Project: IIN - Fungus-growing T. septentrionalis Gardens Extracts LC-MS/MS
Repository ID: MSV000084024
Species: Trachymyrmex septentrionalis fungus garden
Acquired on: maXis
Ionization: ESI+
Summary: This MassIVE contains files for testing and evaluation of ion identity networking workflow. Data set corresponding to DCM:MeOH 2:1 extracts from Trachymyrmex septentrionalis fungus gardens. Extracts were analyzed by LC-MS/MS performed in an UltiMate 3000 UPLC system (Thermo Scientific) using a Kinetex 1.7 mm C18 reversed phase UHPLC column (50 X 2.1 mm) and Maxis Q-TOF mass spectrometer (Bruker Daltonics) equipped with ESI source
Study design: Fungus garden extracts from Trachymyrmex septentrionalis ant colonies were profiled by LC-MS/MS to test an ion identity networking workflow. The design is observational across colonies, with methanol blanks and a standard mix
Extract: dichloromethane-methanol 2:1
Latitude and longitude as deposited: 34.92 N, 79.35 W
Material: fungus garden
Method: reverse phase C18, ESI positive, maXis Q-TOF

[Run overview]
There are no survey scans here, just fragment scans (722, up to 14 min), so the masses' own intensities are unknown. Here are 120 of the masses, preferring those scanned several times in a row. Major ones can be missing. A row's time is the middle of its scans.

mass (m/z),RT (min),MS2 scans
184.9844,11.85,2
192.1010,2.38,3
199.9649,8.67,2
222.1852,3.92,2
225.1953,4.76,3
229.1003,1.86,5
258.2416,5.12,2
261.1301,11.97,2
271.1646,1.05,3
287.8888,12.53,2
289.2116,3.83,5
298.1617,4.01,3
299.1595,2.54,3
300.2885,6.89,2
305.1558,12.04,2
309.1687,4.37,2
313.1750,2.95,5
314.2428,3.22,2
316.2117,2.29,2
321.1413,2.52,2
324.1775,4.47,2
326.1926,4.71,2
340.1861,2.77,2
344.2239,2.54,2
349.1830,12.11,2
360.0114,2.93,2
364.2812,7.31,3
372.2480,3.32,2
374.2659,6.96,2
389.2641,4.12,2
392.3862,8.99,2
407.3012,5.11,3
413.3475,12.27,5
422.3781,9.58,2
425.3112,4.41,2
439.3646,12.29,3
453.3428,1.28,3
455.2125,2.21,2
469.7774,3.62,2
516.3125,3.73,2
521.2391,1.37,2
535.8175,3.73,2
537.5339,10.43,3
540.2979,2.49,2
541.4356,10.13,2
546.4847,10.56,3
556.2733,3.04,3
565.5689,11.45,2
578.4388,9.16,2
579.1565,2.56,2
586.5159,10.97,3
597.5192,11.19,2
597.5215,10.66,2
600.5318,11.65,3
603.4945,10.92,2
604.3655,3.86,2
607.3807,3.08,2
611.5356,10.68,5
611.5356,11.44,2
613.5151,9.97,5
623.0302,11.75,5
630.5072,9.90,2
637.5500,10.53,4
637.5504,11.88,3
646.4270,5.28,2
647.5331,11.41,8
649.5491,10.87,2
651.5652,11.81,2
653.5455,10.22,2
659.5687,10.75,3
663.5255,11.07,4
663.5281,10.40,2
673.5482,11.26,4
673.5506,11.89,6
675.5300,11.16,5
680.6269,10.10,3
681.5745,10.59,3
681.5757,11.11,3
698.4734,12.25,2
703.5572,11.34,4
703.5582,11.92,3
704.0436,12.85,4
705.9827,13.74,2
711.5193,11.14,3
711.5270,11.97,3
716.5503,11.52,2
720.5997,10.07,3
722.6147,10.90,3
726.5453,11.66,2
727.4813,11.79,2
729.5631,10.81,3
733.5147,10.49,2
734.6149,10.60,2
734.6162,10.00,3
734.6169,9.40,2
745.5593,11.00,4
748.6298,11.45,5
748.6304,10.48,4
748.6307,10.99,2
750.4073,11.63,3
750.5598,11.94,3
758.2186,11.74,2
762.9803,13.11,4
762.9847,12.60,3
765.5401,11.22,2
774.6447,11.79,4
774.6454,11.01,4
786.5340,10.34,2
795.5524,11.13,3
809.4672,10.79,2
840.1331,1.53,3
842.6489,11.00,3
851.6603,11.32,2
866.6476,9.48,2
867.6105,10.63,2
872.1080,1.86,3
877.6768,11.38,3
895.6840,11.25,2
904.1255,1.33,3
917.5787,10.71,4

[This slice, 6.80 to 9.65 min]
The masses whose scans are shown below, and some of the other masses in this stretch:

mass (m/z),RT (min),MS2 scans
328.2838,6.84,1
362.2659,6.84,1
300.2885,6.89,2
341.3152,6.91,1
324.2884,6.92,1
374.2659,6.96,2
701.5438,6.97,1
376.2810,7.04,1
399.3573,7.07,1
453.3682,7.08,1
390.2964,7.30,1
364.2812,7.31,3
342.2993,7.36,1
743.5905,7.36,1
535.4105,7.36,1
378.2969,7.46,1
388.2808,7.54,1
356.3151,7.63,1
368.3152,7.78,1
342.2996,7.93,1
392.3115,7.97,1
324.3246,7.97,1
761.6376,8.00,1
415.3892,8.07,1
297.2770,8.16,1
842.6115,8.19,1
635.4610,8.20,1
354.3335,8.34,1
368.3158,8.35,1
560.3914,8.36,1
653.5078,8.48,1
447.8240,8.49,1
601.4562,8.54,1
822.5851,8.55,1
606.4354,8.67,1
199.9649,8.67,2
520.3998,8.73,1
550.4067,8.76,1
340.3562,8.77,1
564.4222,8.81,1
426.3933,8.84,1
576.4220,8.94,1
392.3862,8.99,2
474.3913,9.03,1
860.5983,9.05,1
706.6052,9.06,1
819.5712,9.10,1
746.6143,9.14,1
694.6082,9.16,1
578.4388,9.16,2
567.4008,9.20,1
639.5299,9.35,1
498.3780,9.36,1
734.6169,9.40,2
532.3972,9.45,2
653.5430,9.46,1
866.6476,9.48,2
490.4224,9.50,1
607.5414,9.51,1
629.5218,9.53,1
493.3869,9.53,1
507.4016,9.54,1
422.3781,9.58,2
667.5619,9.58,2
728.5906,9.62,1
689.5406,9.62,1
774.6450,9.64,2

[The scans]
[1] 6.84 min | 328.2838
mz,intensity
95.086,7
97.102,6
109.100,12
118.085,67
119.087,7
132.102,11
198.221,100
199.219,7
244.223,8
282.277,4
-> Likely formula C19H37NO3 ([M+H]+, ion C19H38NO3+). (p = 0.84).
Fragment ions:
  282.277 C18H36NO+ loss of CH2O2
  198.221 C13H28N+
  132.102 C6H14NO2+
  118.085 C5H12NO2+
  109.100 C8H13+
  97.102 C7H13+
  95.086 C7H11+

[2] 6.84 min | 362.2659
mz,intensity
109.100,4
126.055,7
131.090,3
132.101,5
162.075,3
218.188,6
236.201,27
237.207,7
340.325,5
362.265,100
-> Tentative formulas, best first: C22H36NO3+, score 0.20.

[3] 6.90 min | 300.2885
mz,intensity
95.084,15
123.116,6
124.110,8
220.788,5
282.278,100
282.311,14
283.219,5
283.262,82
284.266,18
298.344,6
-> Likely Palmitoylethanolamide, CCCCCCCCCCCCCCCC(=O)NCCO or a close isomer (C18H37NO2, [M+H]+). (p = 0.82).
Possible structures for C18H37NO2 [M+H]+ (probability):
  Palmitoylethanolamide, CCCCCCCCCCCCCCCC(=O)NCCO 42%
  N-(3-hydroxypropyl)pentadecanamide, CCCCCCCCCCCCCCC(=O)NCCCO 4%
  something else 54%
Fragment ions:
  283.262 C18H35O2+ loss of NH3
  282.278 C18H36NO+ loss of H2O
  123.116 C9H15+
  95.084 C7H11+

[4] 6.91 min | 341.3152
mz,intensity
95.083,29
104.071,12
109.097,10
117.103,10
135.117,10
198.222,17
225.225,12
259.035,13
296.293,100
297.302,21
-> Best ion formula, uncertain: C20H41N2O2+. (p = 0.54).
Fragment ions:
  296.293 C19H38NO+ loss of CH3NO
  198.222 C13H28N+
  135.117 C10H15+
  117.103 C5H13N2O+
  104.071 C4H10NO2+

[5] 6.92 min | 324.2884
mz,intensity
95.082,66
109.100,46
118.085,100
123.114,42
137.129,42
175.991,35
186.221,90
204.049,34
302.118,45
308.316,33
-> Best ion formula, uncertain: C20H38NO2+. Some main peaks are unassigned, so the spectrum may be mixed.

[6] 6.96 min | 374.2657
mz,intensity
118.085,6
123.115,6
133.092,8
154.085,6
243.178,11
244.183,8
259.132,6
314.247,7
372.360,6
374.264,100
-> Unassigned.

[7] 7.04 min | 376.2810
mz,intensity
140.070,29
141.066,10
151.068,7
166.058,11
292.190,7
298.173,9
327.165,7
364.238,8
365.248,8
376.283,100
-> Best ion formula, uncertain: C21H39NNaO3+. Another ion of the same compound would help confirm this.

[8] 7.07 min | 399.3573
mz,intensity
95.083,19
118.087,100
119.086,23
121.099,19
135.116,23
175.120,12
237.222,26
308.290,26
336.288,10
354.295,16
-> By mass alone: 119.086 C9H11+, 118.087 C5H12NO2+. Tentative formulas, best first: C23H47N2O3+, score 0.34.

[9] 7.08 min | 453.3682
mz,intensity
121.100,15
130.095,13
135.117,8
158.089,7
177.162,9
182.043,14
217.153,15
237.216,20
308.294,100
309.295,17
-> By mass alone: 135.117 C10H15+. Tentative formulas, best first: C26H49N2O4+, score 0.25.

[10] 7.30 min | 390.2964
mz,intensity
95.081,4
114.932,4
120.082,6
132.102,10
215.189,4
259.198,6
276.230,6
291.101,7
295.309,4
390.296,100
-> By mass alone: 120.082 C8H10N+. Possible markers: 120.082 (phenylalanine immonium).

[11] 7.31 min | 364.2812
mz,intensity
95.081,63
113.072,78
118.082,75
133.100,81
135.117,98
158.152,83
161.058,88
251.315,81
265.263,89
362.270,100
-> By mass alone: 135.117 C10H15+, 113.072 C5H9N2O+.

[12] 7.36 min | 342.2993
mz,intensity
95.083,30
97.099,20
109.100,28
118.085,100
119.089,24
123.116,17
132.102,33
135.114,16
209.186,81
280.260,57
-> Ion formula C20H40NO3+; adduct and structure open. Some main peaks are unassigned, so the spectrum may be mixed.

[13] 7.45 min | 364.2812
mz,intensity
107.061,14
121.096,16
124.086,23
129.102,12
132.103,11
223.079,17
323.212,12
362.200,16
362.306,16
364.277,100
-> By mass alone: 132.103 C6H14NO2+, 121.096 C4H13N2O2+.

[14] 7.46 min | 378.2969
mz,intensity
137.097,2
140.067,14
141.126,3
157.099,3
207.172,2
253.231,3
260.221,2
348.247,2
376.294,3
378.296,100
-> By mass alone: 137.097 C9H13O+. Tentative formulas, best first: C18H40N3O5+, score 0.27.

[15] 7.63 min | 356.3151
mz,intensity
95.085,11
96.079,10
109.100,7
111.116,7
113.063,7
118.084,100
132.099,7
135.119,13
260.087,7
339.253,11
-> Ion formula C21H42NO3+; adduct and structure open. Some main peaks are unassigned, so the spectrum may be mixed.

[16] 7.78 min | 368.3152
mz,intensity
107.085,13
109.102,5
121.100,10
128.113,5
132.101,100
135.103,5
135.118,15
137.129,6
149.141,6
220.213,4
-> Likely formula C22H41NO3 ([M+H]+, ion C22H42NO3+). (p = 0.97).
Fragment ions:
  135.118 C10H15+
  135.103 C6H15O3+
  132.101 C6H14NO2+
  121.100 C9H13+
  109.102 C8H13+
  107.085 C8H11+

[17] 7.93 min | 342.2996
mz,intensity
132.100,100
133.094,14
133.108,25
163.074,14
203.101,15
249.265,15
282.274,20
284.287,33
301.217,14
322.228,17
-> Best ion formula, uncertain: C20H40NO3+. Some main peaks are unassigned, so the spectrum may be mixed.

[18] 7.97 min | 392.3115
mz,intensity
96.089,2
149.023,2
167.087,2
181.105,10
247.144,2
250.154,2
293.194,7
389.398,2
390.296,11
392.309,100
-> Tentative formulas, best first: C19H42N3O5+, score 0.12.

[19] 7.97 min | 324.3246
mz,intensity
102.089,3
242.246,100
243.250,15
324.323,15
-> Likely formula C21H41NO ([M+H]+, ion C21H42NO+). (p = 0.96).
Possible structures for C21H41NO [M+H]+ (probability):
  CCCCCCCCCCCCCCC(=O)NC1CCCCC1 (in silico) 10%
  something else 90%
Fragment ions:
  324.323 C21H42NO+ precursor
  242.246 C15H32NO+ loss of C6H10

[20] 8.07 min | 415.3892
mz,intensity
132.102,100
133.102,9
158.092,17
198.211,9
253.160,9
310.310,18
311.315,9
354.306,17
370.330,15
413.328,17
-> Neutral losses: C2H7N to 370.330. By mass alone: 133.102 C10H13+.

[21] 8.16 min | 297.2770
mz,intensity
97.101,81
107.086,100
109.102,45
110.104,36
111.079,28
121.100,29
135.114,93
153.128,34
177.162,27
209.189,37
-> Ion formula C19H37O2+; adduct and structure open. Some main peaks are unassigned, so the spectrum may be mixed.

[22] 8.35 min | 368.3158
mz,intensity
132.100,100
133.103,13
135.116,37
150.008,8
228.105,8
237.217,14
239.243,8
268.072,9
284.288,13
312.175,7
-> Ion formula C22H42NO3+; adduct and structure open. Some main peaks are unassigned, so the spectrum may be mixed.

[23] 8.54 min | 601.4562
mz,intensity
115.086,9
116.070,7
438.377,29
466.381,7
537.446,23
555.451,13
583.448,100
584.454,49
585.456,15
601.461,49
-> Best ion formula, uncertain: C36H61N2O5+. (p = 0.57).
Fragment ions:
  601.461 C36H61N2O5+ precursor
  583.448 C36H59N2O4+ loss of H2O
  555.451 C35H59N2O3+ loss of CH2O2
  537.446 C35H57N2O2+ loss of CH2O2 + H2O
  116.070 C5H10NO2+
  115.086 C5H11N2O+

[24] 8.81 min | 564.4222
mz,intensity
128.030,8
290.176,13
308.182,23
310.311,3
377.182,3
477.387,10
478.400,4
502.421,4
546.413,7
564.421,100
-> Neutral losses: H2O to 546.413.

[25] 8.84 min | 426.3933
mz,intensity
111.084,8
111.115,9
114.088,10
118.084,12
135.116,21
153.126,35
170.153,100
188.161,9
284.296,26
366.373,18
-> Ion formula C26H52NO3+; adduct and structure open. (p = 0.95).
Fragment ions:
  366.373 C24H48NO+ loss of C2H4O2
  284.296 C18H38NO+
  170.153 C10H20NO+
  153.126 C10H17O+
  135.116 C10H15+

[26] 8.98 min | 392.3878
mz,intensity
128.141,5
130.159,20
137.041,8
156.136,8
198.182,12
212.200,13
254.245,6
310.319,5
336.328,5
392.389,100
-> [M+H]+ of C26H49NO; a weak lead is N-octyloctadeca-9,12-dienamide, CCCCCC=CCC=CCCCCCCCC(=O)NCCCCCCCC or something close to it.

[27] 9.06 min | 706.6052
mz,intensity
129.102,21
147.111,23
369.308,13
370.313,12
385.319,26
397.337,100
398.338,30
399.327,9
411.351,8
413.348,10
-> By mass alone: 147.111 C6H15N2O2+.

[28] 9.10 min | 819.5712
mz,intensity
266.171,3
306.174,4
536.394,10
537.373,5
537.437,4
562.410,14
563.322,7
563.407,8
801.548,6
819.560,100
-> Unknown.

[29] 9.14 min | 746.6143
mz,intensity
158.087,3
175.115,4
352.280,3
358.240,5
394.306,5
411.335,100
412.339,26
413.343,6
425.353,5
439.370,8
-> Tentative formulas, best first: C41H85N3O6P+, score 0.13.

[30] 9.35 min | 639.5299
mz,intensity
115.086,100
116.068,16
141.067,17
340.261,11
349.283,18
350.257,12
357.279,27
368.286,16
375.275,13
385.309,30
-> By mass alone: 115.086 C5H11N2O+.

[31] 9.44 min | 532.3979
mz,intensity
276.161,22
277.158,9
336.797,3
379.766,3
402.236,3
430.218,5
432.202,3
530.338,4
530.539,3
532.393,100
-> Tentative formulas, best first: C32H54NO5+, score 0.09.

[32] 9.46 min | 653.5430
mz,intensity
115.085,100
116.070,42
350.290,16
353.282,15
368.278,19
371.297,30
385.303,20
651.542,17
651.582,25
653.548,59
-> By mass alone: 116.070 C5H10NO2+, 115.085 C5H11N2O+.

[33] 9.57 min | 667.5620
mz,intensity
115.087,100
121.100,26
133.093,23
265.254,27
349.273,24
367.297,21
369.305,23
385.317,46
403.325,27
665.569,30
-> Best ion formula, uncertain: C39H75N2O6+. The call may need more than this one scan. (p = 0.51).
Fragment ions:
  367.297 C21H39N2O3+
  349.273 C22H37O3+
  265.254 C18H33O+
  121.100 C9H13+
  115.087 C5H11N2O+

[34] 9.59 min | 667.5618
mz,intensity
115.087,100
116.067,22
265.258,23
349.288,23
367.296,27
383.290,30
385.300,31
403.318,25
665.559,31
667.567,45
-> By mass alone: 115.087 C5H11N2O+.

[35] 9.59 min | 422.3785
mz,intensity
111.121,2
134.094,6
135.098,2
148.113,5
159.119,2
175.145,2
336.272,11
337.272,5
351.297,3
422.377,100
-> Best ion formula, uncertain: C30H48N+.

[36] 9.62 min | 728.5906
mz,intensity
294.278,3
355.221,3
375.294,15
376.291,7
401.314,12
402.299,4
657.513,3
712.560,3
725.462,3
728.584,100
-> Tentative formulas, best first: C42H83NO6P+, score 0.22.

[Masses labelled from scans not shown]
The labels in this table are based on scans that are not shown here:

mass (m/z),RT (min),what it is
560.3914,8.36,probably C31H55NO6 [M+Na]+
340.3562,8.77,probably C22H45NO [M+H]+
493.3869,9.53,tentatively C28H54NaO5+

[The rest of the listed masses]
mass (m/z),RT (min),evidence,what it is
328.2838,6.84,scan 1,probably C19H37NO3 [M+H]+
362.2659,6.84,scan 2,no label
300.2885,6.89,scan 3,"likely Palmitoylethanolamide or an isomer, C18H37NO2 [M+H]+"
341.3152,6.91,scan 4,tentatively C20H41N2O2+
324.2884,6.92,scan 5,tentatively C20H38NO2+ (the spectrum may be mixed)
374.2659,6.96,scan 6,no label
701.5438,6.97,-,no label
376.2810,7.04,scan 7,tentatively C21H39NNaO3+
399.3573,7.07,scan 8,no label
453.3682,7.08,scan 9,no label
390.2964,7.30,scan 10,no label
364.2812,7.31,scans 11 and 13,no label
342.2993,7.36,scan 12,probably C20H40NO3+ (the spectrum may be mixed)
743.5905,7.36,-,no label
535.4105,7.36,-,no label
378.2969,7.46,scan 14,no label
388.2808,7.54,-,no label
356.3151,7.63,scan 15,probably C21H42NO3+ (the spectrum may be mixed)
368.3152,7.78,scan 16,probably C22H41NO3 [M+H]+
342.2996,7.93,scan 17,tentatively C20H40NO3+ (the spectrum may be mixed)
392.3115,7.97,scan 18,no label
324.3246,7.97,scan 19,probably C21H41NO [M+H]+
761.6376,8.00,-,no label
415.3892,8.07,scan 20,no label
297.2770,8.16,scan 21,probably C19H37O2+ (the spectrum may be mixed)
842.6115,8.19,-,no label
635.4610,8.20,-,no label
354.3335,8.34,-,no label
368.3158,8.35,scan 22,probably C22H42NO3+ (the spectrum may be mixed)
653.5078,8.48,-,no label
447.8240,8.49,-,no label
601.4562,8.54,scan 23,tentatively C36H61N2O5+
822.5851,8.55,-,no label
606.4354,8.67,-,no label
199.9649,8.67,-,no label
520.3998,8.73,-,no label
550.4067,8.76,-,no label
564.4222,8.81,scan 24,no label
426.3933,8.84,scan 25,C26H52NO3+
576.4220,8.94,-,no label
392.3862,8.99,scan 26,"tentatively N-octyloctadeca-9,12-dienamide or an isomer, C26H49NO [M+H]+"
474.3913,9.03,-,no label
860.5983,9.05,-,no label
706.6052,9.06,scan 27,no label
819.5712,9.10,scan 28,no label
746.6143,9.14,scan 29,no label
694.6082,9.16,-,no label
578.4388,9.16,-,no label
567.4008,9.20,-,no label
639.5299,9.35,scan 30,no label
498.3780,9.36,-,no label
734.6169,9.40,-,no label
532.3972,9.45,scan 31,no label
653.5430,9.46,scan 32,no label
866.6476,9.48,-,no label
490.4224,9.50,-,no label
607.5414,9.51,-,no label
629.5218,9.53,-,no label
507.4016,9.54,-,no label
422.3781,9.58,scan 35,tentatively C30H48N+
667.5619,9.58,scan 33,tentatively C39H75N2O6+
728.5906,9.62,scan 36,no label
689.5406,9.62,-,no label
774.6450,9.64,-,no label